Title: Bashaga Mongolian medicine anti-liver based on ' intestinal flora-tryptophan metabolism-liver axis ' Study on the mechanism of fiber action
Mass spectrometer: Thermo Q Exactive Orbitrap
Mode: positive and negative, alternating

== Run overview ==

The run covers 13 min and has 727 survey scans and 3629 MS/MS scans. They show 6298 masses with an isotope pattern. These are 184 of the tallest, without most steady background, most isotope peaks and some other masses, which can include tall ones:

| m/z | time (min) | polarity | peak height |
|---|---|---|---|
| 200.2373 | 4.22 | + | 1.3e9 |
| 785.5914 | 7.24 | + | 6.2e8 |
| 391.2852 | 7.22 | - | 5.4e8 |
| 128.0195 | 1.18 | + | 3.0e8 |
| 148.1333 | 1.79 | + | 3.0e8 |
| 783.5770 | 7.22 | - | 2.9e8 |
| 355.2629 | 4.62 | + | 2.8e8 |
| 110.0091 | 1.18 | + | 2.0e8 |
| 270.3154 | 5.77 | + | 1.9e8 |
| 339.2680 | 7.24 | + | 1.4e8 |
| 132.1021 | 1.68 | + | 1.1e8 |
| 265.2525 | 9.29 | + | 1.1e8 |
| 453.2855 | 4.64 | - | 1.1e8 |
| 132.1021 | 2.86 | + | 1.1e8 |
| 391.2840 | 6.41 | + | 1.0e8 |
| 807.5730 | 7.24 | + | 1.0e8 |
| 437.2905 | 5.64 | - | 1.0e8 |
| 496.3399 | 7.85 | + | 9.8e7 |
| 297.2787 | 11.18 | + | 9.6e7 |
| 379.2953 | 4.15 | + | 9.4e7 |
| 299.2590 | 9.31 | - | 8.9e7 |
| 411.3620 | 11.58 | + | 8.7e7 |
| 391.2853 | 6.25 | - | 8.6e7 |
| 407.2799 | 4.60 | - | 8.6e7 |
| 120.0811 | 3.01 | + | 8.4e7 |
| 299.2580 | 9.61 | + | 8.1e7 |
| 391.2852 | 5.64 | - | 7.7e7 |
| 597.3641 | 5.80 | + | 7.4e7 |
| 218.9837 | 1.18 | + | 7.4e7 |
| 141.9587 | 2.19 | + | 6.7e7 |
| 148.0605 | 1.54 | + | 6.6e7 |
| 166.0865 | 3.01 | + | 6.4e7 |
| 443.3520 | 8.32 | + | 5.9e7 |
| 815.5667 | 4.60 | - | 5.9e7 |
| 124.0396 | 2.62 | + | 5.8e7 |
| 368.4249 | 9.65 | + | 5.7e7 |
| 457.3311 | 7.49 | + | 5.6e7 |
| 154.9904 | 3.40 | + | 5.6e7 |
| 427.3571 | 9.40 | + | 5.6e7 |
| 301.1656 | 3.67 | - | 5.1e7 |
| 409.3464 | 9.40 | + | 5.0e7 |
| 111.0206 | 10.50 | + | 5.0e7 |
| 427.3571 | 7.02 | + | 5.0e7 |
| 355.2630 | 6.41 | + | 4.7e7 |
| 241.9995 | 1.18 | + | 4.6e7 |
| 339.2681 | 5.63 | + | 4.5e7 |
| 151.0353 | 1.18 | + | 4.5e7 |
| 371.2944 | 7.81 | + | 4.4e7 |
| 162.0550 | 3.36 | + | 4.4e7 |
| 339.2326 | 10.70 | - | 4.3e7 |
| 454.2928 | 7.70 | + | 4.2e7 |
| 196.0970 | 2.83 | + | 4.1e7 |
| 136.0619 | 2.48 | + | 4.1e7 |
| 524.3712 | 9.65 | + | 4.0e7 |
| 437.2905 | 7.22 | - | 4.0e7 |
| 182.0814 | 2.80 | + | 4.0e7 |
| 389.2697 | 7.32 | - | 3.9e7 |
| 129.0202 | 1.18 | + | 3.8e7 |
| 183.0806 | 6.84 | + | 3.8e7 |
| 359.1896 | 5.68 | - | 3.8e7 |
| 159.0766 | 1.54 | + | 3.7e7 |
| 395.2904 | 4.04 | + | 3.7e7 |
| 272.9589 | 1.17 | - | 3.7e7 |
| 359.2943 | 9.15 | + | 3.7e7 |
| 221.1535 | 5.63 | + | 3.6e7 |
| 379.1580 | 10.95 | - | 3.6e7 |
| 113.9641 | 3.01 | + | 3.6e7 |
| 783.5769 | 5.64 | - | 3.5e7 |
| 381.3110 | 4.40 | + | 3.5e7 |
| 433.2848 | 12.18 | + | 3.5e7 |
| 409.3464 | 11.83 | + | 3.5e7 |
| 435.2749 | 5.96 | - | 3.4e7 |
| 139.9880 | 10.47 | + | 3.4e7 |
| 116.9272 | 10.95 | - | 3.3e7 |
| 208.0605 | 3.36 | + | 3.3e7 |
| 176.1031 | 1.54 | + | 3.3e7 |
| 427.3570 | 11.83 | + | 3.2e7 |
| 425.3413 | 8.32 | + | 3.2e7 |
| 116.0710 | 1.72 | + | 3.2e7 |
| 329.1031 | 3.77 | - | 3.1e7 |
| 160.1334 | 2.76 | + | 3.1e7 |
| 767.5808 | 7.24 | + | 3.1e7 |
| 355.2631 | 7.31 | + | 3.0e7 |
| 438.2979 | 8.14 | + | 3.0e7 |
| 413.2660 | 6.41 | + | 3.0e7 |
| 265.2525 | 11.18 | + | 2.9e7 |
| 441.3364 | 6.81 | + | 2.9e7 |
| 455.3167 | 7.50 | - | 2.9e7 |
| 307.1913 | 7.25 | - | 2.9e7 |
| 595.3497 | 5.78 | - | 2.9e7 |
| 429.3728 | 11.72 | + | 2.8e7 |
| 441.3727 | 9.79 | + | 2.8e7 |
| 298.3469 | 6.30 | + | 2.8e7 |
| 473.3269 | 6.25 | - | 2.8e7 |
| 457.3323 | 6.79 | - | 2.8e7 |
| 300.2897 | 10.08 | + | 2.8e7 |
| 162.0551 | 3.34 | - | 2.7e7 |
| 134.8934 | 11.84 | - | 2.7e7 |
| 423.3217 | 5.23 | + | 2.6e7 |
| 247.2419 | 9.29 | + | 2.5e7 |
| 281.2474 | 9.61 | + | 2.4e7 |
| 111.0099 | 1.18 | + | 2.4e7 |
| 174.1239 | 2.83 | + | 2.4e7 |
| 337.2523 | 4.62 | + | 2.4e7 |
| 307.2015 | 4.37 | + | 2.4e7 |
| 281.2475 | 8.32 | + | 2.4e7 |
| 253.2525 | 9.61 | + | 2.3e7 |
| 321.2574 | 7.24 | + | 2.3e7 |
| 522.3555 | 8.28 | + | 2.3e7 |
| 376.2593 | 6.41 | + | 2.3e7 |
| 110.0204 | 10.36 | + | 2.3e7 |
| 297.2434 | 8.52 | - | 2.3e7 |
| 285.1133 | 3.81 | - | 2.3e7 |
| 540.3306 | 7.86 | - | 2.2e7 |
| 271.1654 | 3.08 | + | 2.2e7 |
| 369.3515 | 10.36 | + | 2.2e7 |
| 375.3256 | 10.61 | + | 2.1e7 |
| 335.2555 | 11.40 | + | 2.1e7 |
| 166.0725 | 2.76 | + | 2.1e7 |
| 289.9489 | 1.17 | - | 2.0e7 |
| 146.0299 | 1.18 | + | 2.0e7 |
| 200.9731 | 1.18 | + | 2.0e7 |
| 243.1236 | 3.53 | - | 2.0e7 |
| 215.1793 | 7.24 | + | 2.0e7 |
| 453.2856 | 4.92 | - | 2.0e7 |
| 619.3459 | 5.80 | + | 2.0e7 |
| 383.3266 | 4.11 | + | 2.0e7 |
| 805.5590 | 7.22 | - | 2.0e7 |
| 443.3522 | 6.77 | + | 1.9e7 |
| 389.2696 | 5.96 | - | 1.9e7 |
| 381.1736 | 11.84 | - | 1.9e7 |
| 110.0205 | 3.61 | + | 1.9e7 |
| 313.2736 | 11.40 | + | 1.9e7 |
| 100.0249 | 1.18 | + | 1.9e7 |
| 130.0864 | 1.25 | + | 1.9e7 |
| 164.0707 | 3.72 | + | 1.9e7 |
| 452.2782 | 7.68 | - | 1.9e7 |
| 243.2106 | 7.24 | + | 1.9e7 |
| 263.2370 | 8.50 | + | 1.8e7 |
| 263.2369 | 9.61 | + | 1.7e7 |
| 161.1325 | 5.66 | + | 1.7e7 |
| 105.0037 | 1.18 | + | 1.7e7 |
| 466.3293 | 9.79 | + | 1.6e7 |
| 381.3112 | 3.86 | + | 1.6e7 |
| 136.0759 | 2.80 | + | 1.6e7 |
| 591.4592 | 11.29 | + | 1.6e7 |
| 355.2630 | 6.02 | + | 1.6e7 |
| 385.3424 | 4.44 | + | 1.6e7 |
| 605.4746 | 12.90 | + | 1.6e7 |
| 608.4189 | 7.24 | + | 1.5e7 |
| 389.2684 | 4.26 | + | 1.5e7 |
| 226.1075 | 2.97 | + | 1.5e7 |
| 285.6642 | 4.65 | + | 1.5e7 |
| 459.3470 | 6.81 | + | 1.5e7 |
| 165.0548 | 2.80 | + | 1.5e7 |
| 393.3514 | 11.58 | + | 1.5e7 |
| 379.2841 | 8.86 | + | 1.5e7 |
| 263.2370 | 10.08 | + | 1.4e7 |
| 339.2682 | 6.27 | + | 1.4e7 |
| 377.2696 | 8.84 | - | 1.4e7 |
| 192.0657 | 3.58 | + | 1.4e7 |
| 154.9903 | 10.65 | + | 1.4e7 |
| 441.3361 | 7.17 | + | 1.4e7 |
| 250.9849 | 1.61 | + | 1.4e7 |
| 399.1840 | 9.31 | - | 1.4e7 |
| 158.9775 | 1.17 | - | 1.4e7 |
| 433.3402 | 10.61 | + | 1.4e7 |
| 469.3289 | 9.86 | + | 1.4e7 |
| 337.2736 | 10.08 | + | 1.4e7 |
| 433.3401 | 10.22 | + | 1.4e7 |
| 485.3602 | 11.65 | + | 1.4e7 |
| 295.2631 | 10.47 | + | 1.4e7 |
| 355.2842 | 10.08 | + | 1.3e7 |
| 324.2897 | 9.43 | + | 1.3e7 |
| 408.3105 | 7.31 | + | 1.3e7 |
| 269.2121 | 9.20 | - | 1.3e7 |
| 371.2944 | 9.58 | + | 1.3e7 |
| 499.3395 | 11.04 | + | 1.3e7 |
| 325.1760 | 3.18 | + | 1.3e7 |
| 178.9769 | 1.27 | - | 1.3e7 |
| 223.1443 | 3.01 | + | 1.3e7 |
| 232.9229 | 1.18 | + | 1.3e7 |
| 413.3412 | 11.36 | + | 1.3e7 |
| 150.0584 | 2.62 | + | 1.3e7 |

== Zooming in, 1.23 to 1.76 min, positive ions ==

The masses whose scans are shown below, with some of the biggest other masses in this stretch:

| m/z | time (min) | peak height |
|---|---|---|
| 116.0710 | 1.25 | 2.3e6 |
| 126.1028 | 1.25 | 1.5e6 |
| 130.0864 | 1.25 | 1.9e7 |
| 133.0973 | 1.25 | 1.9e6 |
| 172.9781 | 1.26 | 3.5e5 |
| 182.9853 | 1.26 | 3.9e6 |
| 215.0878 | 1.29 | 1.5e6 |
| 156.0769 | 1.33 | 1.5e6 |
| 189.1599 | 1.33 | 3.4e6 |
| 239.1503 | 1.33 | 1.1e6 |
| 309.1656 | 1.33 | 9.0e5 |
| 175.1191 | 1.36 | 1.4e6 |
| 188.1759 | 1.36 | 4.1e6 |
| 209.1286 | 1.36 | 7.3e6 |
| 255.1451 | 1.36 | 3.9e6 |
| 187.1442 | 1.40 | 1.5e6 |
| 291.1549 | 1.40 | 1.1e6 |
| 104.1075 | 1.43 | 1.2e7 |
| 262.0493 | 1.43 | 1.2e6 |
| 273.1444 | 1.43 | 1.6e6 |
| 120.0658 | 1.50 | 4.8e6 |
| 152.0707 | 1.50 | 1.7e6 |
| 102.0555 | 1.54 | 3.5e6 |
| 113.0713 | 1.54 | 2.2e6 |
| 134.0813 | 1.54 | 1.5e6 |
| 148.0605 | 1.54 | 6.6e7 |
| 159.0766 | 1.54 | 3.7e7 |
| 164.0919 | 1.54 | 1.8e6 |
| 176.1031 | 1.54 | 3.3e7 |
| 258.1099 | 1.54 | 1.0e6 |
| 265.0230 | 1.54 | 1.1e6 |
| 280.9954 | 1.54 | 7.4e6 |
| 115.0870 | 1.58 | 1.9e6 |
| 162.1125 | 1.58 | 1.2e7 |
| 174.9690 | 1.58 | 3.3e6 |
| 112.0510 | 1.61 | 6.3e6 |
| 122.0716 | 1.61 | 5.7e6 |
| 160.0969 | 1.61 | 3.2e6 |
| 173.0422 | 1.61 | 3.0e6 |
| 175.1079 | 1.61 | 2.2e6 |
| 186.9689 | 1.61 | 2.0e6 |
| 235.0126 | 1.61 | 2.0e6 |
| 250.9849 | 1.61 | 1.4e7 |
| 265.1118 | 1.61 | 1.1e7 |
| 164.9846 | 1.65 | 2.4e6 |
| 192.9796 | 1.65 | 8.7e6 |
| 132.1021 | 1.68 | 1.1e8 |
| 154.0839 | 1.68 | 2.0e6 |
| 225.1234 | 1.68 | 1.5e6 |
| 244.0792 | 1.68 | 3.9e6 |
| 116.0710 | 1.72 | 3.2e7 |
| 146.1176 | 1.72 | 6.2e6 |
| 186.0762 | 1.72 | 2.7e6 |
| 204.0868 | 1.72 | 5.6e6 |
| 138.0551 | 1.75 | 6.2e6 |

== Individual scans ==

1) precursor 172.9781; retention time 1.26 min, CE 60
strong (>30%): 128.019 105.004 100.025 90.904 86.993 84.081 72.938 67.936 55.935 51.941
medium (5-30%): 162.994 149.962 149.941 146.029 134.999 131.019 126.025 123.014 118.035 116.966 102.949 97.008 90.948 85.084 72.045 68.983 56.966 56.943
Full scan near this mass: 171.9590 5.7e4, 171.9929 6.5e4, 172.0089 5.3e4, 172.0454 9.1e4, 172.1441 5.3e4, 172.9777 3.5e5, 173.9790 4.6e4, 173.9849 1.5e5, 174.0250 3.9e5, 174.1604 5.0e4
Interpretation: Reads as inorganic or metal-containing ion. A better scan would help confirm this.

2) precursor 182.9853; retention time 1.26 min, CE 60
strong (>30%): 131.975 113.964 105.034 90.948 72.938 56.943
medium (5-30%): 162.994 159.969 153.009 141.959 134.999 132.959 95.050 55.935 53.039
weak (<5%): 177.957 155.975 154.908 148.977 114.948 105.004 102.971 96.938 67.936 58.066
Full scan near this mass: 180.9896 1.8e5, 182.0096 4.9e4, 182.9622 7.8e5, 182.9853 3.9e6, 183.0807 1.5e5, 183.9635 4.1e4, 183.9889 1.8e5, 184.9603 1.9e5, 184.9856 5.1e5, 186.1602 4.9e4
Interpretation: Reads as inorganic or metal-containing ion.

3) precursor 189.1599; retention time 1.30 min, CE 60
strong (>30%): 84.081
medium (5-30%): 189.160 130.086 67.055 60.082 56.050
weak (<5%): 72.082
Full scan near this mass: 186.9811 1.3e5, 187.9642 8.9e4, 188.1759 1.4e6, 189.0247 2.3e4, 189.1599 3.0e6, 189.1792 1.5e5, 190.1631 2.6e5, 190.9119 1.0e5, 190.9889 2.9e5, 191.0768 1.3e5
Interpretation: [M+H]+ of Nepsilon,nepsilon,nepsilon-trimethyllysine (C9H20N2O2); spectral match. C[N+](C)(C)CCCCC(N)C(=O)[O-] Isomers are not excluded. Belongs to Carboxylic acids and derivatives.
Peak formulas, by exact mass: m/z 56.050 C3H6N+ | m/z 60.082 C3H10N+ protonated trimethylamine | m/z 67.055 C5H7+ | m/z 84.081 C5H10N+ | m/z 130.086 C6H12NO2+ (C3H9N lost) | m/z 189.160 C9H21N2O2+ (precursor)

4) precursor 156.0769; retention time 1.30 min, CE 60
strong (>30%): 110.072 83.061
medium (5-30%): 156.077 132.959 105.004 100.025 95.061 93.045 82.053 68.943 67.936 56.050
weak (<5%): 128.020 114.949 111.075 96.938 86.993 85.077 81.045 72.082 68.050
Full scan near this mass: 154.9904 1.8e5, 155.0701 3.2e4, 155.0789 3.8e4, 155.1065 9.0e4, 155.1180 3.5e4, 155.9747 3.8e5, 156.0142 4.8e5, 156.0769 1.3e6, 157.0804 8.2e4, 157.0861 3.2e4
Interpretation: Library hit: histidine; C6H9N3O2; [M+H]+; NC(Cc1c[nH]cn1)C(=O)O. Regioisomers cannot be ruled out by MS2. Belongs to Organic acids and derivatives > Carboxylic acids and derivatives.
Peak formulas, by exact mass: m/z 56.050 C3H6N+ | m/z 68.050 C4H6N+ (C2H4N2O2 lost) | m/z 81.045 C4H5N2+ (C2H5NO2 lost) | m/z 83.061 C4H7N2+ (C2H3NO2 lost) | m/z 93.045 C5H5N2+ (CH5NO2 lost) | m/z 95.061 C5H7N2+ (CH3NO2 lost) | m/z 110.072 C5H8N3+ histidine immonium | m/z 156.077 C6H10N3O2+ (precursor)

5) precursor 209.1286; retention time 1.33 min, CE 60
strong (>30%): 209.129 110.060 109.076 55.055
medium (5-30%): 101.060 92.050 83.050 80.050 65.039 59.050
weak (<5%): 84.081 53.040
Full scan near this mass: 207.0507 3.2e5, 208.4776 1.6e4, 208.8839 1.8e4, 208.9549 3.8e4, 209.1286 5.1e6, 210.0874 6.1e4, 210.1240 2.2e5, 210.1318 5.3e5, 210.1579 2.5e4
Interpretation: Ion formula C11H17N2O2+; adduct and structure open. Likely class: Pyridines and derivatives.
Peak formulas, by exact mass: m/z 55.055 C4H7+ | m/z 59.050 C3H7O+ | m/z 65.039 C5H5+ | m/z 80.050 C5H6N+ | m/z 83.050 C5H7O+ | m/z 92.050 C6H6N+ | m/z 101.060 C5H9O2+ | m/z 109.076 C6H9N2+ | m/z 110.060 C6H8NO+ (C5H9NO lost) | m/z 209.129 C11H17N2O2+ (precursor)

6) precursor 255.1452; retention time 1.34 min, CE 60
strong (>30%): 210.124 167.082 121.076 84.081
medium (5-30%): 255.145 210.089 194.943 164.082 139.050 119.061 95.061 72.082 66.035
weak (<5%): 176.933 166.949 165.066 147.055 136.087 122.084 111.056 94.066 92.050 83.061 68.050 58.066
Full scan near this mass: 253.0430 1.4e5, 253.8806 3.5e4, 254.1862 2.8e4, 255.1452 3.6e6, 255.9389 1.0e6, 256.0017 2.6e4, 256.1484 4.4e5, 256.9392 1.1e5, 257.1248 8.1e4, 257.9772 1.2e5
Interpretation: Ion formula C11H19N4O3+; adduct and structure open. Likely class: Carboxylic acids and derivatives.
Peak formulas, by exact mass: m/z 66.035 C4H4N+ | m/z 72.082 C4H10N+ | m/z 84.081 C5H10N+ | m/z 95.061 C5H7N2+ | m/z 119.061 C7H7N2+ | m/z 121.076 C7H9N2+ | m/z 136.087 C7H10N3+ | m/z 139.050 C6H7N2O2+ | m/z 164.082 C8H10N3O+ (C3H9NO2 lost) | m/z 165.066 C8H9N2O2+ (C3H10N2O lost) | m/z 167.082 C8H11N2O2+ (C3H8N2O lost) | m/z 210.089 C9H12N3O3+ (C2H7N lost) | m/z 210.124 C10H16N3O2+ (CH3NO lost) | m/z 255.145 C11H19N4O3+ (precursor)

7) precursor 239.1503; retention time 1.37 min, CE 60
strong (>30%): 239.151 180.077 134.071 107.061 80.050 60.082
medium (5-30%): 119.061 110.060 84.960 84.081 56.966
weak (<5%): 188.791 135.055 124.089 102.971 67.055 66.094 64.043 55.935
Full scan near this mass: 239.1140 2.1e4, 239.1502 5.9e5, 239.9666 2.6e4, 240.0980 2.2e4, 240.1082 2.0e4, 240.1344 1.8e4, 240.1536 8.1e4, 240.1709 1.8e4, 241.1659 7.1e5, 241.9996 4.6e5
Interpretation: Ion formula C11H19N4O2+; adduct and structure open. Likely class: Carboxylic acids and derivatives.
Peak formulas, by exact mass: m/z 60.082 C3H10N+ | m/z 80.050 C5H6N+ | m/z 84.081 C5H10N+ | m/z 107.061 C6H7N2+ | m/z 110.060 C6H8NO+ | m/z 119.061 C7H7N2+ | m/z 134.071 C7H8N3+ | m/z 180.077 C8H10N3O2+ (C3H9N lost) | m/z 239.151 C11H19N4O2+ (precursor)

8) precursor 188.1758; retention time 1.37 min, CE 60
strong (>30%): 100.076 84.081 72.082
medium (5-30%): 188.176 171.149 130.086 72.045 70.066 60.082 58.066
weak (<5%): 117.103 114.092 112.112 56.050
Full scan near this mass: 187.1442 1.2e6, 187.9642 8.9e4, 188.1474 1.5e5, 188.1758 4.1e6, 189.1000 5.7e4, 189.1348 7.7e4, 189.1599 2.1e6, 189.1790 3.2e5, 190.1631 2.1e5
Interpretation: Tentative: N1-Acetylspermidine (C9H21N3O, [M+H]+), CC(=O)NCCCNCCCCN, or a close isomer. Compound class: Organic acids and derivatives > Carboximidic acids and derivatives.
Peak formulas, by exact mass: m/z 58.066 C3H8N+ | m/z 70.066 C4H8N+ | m/z 72.045 C3H6NO+ | m/z 72.082 C4H10N+ | m/z 84.081 C5H10N+ | m/z 100.076 C5H10NO+ (C4H12N2 lost) | m/z 112.112 C7H14N+ (C2H8N2O lost) | m/z 114.092 C6H12NO+ (C3H10N2 lost) | m/z 117.103 C5H13N2O+ (C4H9N lost) | m/z 171.149 C9H19N2O+ (NH3 lost) | m/z 188.176 C9H22N3O+ (precursor)

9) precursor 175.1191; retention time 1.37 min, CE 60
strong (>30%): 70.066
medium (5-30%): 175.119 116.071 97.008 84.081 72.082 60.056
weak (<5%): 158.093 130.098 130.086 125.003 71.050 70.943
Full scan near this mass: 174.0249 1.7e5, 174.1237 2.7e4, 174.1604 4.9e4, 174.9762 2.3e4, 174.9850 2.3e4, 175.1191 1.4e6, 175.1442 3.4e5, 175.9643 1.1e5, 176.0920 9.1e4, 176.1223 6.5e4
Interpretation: [M+H]+ of Arginine (C6H14N4O2); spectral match. N=C(N)NCCCC(N)C(=O)O No standard was run, so an isomer is possible. Compound class: Carboxylic acids and derivatives.
Peak formulas, by exact mass: m/z 70.066 C4H8N+ | m/z 71.050 C4H7O+ | m/z 72.082 C4H10N+ | m/z 116.071 C5H10NO2+ (CH5N3 lost) | m/z 130.098 C5H12N3O+ (CH3NO lost) | m/z 175.119 C6H15N4O2+ (precursor)

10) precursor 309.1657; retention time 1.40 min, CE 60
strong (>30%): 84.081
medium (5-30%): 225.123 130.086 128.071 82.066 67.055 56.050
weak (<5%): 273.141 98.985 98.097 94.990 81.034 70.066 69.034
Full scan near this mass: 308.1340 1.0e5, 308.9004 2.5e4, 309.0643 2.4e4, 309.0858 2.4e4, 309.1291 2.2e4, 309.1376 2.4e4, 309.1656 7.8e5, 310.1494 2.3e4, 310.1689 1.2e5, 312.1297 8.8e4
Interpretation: C12H24N2O7, [M+H]+: fructosyl-lysine or an isomer (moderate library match). NC(CCCCNCC(=O)C(O)C(O)C(O)CO)C(=O)O. Compound class: Organic acids and derivatives / Carboxylic acids and derivatives.
Peak formulas, by exact mass: m/z 56.050 C3H6N+ | m/z 67.055 C5H7+ | m/z 69.034 C4H5O+ | m/z 70.066 C4H8N+ | m/z 81.034 C5H5O+ | m/z 82.066 C5H8N+ | m/z 84.081 C5H10N+ | m/z 98.097 C6H12N+ | m/z 128.071 C6H10NO2+ | m/z 130.086 C6H12NO2+

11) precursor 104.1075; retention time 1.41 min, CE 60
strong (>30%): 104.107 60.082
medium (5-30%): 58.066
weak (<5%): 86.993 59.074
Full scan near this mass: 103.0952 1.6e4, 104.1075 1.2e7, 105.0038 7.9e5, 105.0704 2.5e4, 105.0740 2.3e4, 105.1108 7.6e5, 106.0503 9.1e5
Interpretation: Best structure, with high confidence: Choline, C[N+](C)(C)CCO (C5H14NO, [M]+). Likely class: Organonitrogen compounds.
Ranked candidates for C5H14NO [M]+: 0.93 Choline, C[N+](C)(C)CCO | 0.07 other
Peak formulas, by exact mass: m/z 58.066 C3H8N+ dimethyliminium | m/z 60.082 C3H10N+ protonated trimethylamine | m/z 104.107 C5H14NO+ (precursor)

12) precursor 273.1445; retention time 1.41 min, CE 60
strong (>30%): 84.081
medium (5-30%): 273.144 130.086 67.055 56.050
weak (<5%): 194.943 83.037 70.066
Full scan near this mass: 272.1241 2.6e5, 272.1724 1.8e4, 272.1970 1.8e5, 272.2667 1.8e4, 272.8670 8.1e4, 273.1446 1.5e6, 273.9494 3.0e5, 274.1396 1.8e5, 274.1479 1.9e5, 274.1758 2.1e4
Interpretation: Ion formula C12H21N2O5+; adduct and structure open. Likely class: Carboxylic acids and derivatives.
Peak formulas, by exact mass: m/z 56.050 C3H6N+ | m/z 67.055 C5H7+ | m/z 84.081 C5H10N+ | m/z 130.086 C6H12NO2+ | m/z 273.144 C12H21N2O5+ (precursor)

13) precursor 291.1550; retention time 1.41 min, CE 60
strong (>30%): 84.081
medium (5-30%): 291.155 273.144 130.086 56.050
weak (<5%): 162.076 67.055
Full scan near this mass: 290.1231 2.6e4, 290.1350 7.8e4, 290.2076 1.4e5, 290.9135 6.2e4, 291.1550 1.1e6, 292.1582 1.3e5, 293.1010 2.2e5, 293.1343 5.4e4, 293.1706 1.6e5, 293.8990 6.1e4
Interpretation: Ion formula C12H23N2O6+; adduct and structure open. Likely class: Carboxylic acids and derivatives.
Peak formulas, by exact mass: m/z 56.050 C3H6N+ | m/z 84.081 C5H10N+ | m/z 130.086 C6H12NO2+ | m/z 291.155 C12H23N2O6+ (precursor)

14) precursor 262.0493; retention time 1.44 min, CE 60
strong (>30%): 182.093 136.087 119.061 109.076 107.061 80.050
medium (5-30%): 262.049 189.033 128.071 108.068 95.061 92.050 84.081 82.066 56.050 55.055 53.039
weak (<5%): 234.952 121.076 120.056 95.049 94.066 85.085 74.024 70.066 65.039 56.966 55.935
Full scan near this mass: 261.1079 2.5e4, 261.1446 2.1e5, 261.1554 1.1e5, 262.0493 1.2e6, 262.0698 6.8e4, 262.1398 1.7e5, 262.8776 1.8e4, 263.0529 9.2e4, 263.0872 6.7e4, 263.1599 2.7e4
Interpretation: Likely formula C8H11N3O5S ([M+H]+, ion C8H12N3O5S+).
Peak formulas, by exact mass: m/z 53.039 C4H5+ | m/z 55.055 C4H7+ | m/z 56.050 C3H6N+ | m/z 70.066 C4H8N+ | m/z 80.050 C5H6N+ | m/z 82.066 C5H8N+ | m/z 84.081 C5H10N+ | m/z 92.050 C6H6N+ | m/z 94.066 C6H8N+ | m/z 95.061 C5H7N2+ | m/z 107.061 C6H7N2+ | m/z 108.068 C6H8N2+• | m/z 109.076 C6H9N2+ | m/z 119.061 C7H7N2+ | m/z 121.076 C7H9N2+ | m/z 128.071 C6H10NO2+ | m/z 136.087 C7H10N3+ | m/z 182.093 C8H12N3O2+ (SO3 lost) | m/z 189.033 C6H9N2O3S+ (C2H3NO2 lost) | m/z 262.049 C8H12N3O5S+ (precursor)

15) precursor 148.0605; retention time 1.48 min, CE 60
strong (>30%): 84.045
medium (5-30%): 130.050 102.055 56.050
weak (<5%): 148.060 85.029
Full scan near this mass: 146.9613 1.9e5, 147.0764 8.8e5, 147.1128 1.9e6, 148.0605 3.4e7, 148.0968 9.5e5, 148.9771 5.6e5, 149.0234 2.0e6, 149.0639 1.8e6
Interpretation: [M+H]+, C5H9NO4, NC(CCC(=O)O)C(=O)O, glutamic acid [level 2] Isomers are not excluded. Belongs to Organic acids and derivatives / Carboxylic acids and derivatives.
Peak formulas, by exact mass: m/z 56.050 C3H6N+ (C2H4O4 lost) | m/z 84.045 C4H6NO+ (CH2O2 + H2O lost) | m/z 85.029 C4H5O2+ (CH5NO2 lost) | m/z 102.055 C4H8NO2+ (CH2O2 lost) | m/z 130.050 C5H8NO3+ (H2O lost) | m/z 148.060 C5H10NO4+ (precursor)

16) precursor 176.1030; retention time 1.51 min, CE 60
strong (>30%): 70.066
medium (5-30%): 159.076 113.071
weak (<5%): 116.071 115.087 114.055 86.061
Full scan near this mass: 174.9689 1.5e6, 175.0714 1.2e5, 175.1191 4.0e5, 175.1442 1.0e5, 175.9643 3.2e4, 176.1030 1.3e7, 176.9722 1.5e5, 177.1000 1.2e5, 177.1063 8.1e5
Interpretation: C6H13N3O3, seen as [M+H]+. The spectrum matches Citrulline, N=C(O)NCCCC(N)C(=O)O (MSI level 2). Class: Organic acids and derivatives / Carboxylic acids and derivatives.
Peak formulas, by exact mass: m/z 70.066 C4H8N+ | m/z 86.061 C4H8NO+ (C2H6N2O2 lost) | m/z 113.071 C5H9N2O+ (CH5NO2 lost) | m/z 114.055 C5H8NO2+ (CH6N2O lost) | m/z 115.087 C5H11N2O+ (CH3NO2 lost) | m/z 116.071 C5H10NO2+ (CH4N2O lost) | m/z 159.076 C6H11N2O3+ (NH3 lost)

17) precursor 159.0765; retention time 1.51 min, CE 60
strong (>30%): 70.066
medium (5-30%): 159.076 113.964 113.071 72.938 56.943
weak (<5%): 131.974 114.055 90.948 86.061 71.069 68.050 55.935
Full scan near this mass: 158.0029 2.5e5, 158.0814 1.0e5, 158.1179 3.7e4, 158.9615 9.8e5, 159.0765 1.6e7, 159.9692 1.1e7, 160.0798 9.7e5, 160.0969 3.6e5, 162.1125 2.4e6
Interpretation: Appears at about the same time as scan 16, and together they fit one molecule, C6H13N3O3, as [M+H]+ there and [M+H-NH3]+ here. So this ion is probably C6H11N2O3+.
Peak formulas, by exact mass: m/z 70.066 C4H8N+ (C2H3NO3 lost) | m/z 113.071 C5H9N2O+ (CH2O2 lost) | m/z 114.055 C5H8NO2+ (CH3NO lost) | m/z 159.076 C6H11N2O3+ (precursor)

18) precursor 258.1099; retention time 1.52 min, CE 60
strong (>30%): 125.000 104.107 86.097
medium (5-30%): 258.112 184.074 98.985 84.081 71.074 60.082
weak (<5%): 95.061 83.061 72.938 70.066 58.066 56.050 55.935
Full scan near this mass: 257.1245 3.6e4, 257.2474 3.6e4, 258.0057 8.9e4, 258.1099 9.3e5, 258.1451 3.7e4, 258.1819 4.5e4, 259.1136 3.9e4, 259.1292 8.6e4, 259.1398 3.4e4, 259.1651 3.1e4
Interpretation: [M+H]+ of Glycero-3-phosphocholine (C8H20NO6P); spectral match. C[N+](C)(C)CCOP(=O)([O-])OCC(O)CO. Compound class: Glycerophospholipids.
Peak formulas, by exact mass: m/z 56.050 C3H6N+ | m/z 58.066 C3H8N+ | m/z 60.082 C3H10N+ | m/z 86.097 C5H12N+ | m/z 98.985 H4O4P+ | m/z 104.107 C5H14NO+ | m/z 125.000 C2H6O4P+ | m/z 184.074 C5H15NO4P+ (C3H6O2 lost) | m/z 258.112 C8H21NO6P+ (precursor)

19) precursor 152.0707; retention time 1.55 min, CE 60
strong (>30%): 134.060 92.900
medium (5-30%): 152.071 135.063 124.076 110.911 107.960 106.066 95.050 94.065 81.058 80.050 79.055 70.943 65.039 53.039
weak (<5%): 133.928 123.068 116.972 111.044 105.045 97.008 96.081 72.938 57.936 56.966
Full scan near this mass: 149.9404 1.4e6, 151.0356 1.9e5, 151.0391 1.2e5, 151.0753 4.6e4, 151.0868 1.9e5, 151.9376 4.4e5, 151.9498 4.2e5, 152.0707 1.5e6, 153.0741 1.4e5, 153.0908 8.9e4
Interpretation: Likely formula C8H9NO2 ([M+H]+, ion C8H10NO2+).
Peak formulas, by exact mass: m/z 53.039 C4H5+ (C4H5NO2 lost) | m/z 65.039 C5H5+ (C3H5NO2 lost) | m/z 79.055 C6H7+ (C2H3NO2 lost) | m/z 80.050 C5H6N+ (C3H4O2 lost) | m/z 94.065 C6H8N+ (C2H2O2 lost) | m/z 95.050 C6H7O+ (C2H3NO lost) | m/z 106.066 C7H8N+ (CH2O2 lost) | m/z 111.044 C6H7O2+ (C2H3N lost) | m/z 124.076 C7H10NO+ (CO lost) | m/z 134.060 C8H8NO+ (H2O lost) | m/z 152.071 C8H10NO2+ (precursor)

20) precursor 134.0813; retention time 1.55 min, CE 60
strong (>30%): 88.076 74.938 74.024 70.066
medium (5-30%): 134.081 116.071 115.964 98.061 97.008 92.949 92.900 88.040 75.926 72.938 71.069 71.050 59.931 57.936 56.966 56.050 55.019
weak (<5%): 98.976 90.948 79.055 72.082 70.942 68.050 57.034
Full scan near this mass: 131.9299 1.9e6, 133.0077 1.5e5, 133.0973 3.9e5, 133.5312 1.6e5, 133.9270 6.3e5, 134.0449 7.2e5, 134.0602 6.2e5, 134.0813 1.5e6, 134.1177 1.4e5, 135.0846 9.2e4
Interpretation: Likely formula C5H11NO3 ([M+H]+, ion C5H12NO3+). Likely class: Carboxylic acids and derivatives.
Peak formulas, by exact mass: m/z 55.019 C3H3O+ | m/z 56.050 C3H6N+ (C2H6O3 lost) | m/z 70.066 C4H8N+ (CH2O2 + H2O lost) | m/z 71.050 C4H7O+ (CH5NO2 lost) | m/z 74.024 C2H4NO2+ (C3H8O lost) | m/z 88.040 C3H6NO2+ (C2H6O lost) | m/z 88.076 C4H10NO+ (CH2O2 lost) | m/z 98.061 C5H8NO+ (2 H2O lost) | m/z 116.071 C5H10NO2+ (H2O lost) | m/z 134.081 C5H12NO3+ (precursor)

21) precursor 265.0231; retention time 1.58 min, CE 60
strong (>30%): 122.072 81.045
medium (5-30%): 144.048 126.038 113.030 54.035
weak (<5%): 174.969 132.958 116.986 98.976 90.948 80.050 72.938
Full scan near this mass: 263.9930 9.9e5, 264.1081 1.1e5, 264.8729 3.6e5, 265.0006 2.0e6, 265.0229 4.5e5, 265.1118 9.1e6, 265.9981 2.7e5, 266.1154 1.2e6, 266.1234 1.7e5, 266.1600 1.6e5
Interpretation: Likely calcium adduct ion: CaC7H13O8+. A better scan would help confirm this. The spectrum may be mixed.

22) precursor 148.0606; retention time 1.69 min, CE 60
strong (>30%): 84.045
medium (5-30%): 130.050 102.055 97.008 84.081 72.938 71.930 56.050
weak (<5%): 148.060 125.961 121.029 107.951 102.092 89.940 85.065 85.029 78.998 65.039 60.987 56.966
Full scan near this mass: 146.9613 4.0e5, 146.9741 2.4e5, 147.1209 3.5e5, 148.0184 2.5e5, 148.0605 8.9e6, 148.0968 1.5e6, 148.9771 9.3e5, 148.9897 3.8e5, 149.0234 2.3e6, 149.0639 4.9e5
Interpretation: [M+H]+ of C5H9NO4, probably glutamic acid, NC(CCC(=O)O)C(=O)O. Likely class: Carboxylic acids and derivatives.
Ranked candidates for C5H9NO4 [M+H]+: 0.90 glutamic acid, NC(CCC(=O)O)C(=O)O | 0.10 other
Peak formulas, by exact mass: m/z 56.050 C3H6N+ (C2H4O4 lost) | m/z 84.045 C4H6NO+ (CH2O2 + H2O lost) | m/z 102.055 C4H8NO2+ (CH2O2 lost) | m/z 130.050 C5H8NO3+ (H2O lost) | m/z 148.060 C5H10NO4+ (precursor)

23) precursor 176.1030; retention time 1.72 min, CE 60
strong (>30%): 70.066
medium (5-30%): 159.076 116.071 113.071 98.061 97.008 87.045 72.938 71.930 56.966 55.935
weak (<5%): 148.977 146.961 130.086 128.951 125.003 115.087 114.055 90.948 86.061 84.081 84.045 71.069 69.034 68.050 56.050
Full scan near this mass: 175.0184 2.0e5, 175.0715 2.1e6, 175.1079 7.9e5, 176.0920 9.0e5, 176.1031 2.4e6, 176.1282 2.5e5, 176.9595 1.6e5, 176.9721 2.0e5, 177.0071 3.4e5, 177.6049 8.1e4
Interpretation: [M+H]+ of C6H13N3O3; probably Citrulline, NC(=O)NCCCC(N)C(=O)O or a near isomer. Likely class: Carboxylic acids and derivatives.
Ranked candidates for C6H13N3O3 [M+H]+: 0.46 Citrulline, NC(=O)NCCCC(N)C(=O)O | 0.54 other
Peak formulas, by exact mass: m/z 70.066 C4H8N+ | m/z 87.045 C4H7O2+ (C2H7N3O lost) | m/z 98.061 C5H8NO+ (CH6N2O2 lost) | m/z 113.071 C5H9N2O+ (CH5NO2 lost) | m/z 116.071 C5H10NO2+ (CH4N2O lost) | m/z 159.076 C6H11N2O3+ (NH3 lost)

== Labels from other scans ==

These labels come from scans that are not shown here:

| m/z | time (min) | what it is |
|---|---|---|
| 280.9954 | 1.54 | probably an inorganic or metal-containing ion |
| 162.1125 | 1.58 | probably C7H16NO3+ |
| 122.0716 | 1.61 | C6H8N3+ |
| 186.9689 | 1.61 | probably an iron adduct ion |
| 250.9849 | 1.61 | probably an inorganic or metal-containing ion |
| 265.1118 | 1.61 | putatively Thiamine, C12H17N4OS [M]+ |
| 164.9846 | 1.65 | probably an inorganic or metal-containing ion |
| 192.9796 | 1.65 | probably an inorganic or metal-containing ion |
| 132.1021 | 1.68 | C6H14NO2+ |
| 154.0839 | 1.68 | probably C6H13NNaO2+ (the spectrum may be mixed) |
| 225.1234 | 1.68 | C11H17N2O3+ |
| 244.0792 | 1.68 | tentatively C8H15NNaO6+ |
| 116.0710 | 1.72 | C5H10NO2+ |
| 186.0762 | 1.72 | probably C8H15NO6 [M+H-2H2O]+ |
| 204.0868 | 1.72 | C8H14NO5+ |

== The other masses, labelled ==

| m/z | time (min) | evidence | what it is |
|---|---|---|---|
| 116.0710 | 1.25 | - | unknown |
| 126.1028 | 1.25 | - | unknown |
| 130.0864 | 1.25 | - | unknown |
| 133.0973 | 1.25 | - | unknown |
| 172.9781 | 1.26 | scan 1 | probably an inorganic or metal-containing ion |
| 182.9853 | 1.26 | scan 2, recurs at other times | probably an inorganic or metal-containing ion (perhaps background, or a peak's tail) |
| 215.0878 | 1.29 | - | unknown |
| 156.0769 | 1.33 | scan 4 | putatively histidine, C6H9N3O2 [M+H]+ |
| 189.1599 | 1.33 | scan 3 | putatively Nepsilon,nepsilon,nepsilon-trimethyllysine, C9H20N2O2 [M+H]+ |
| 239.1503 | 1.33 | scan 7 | C11H19N4O2+ |
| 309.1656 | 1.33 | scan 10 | tentatively fructosyl-lysine or an isomer, C12H24N2O7 [M+H]+ |
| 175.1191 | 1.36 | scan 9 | putatively Arginine, C6H14N4O2 [M+H]+ |
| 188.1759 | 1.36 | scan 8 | tentatively N1-Acetylspermidine or an isomer, C9H21N3O [M+H]+ |
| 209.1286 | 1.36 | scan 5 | C11H17N2O2+ |
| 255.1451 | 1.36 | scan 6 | C11H19N4O3+ |
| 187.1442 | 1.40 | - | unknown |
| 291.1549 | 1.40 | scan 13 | C12H23N2O6+ |
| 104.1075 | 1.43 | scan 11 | Choline, C5H14NO [M]+ |
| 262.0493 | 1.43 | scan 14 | probably C8H11N3O5S [M+H]+ |
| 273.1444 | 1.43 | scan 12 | C12H21N2O5+ |
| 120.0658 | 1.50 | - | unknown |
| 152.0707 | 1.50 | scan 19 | probably C8H9NO2 [M+H]+ |
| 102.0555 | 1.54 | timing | probably an in-source fragment of the molecule that gives 148.0605 (putatively glutamic acid) |
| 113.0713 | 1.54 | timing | probably an in-source fragment of the molecule that gives 176.1031 (putatively Citrulline) |
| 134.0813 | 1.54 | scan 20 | probably C5H11NO3 [M+H]+ |
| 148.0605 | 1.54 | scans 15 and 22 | putatively glutamic acid, C5H9NO4 [M+H]+ |
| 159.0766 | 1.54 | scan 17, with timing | probably [M+H-NH3]+ of the molecule that gives 176.1031 (putatively Citrulline) |
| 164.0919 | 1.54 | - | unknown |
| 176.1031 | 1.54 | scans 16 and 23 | putatively Citrulline, C6H13N3O3 [M+H]+ |
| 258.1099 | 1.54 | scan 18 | putatively Glycero-3-phosphocholine, C8H20NO6P [M+H]+ |
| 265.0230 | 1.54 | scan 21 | probably a calcium adduct ion |
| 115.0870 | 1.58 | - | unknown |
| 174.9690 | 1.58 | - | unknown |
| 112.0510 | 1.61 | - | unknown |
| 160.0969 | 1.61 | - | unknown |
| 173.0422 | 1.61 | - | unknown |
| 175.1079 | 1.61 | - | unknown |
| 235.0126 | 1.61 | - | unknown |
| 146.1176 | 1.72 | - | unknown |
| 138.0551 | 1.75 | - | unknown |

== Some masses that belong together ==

- At 1.54 min, 2 masses probably come from one molecule, putatively glutamic acid (C5H9NO4): 148.0605 [M+H]+ and 102.0555 fragment.
- At 1.54 min, 3 masses probably come from one molecule, putatively Citrulline (C6H13N3O3): 176.1031 [M+H]+, 159.0766 [M+H-NH3]+ and 113.0713 fragment.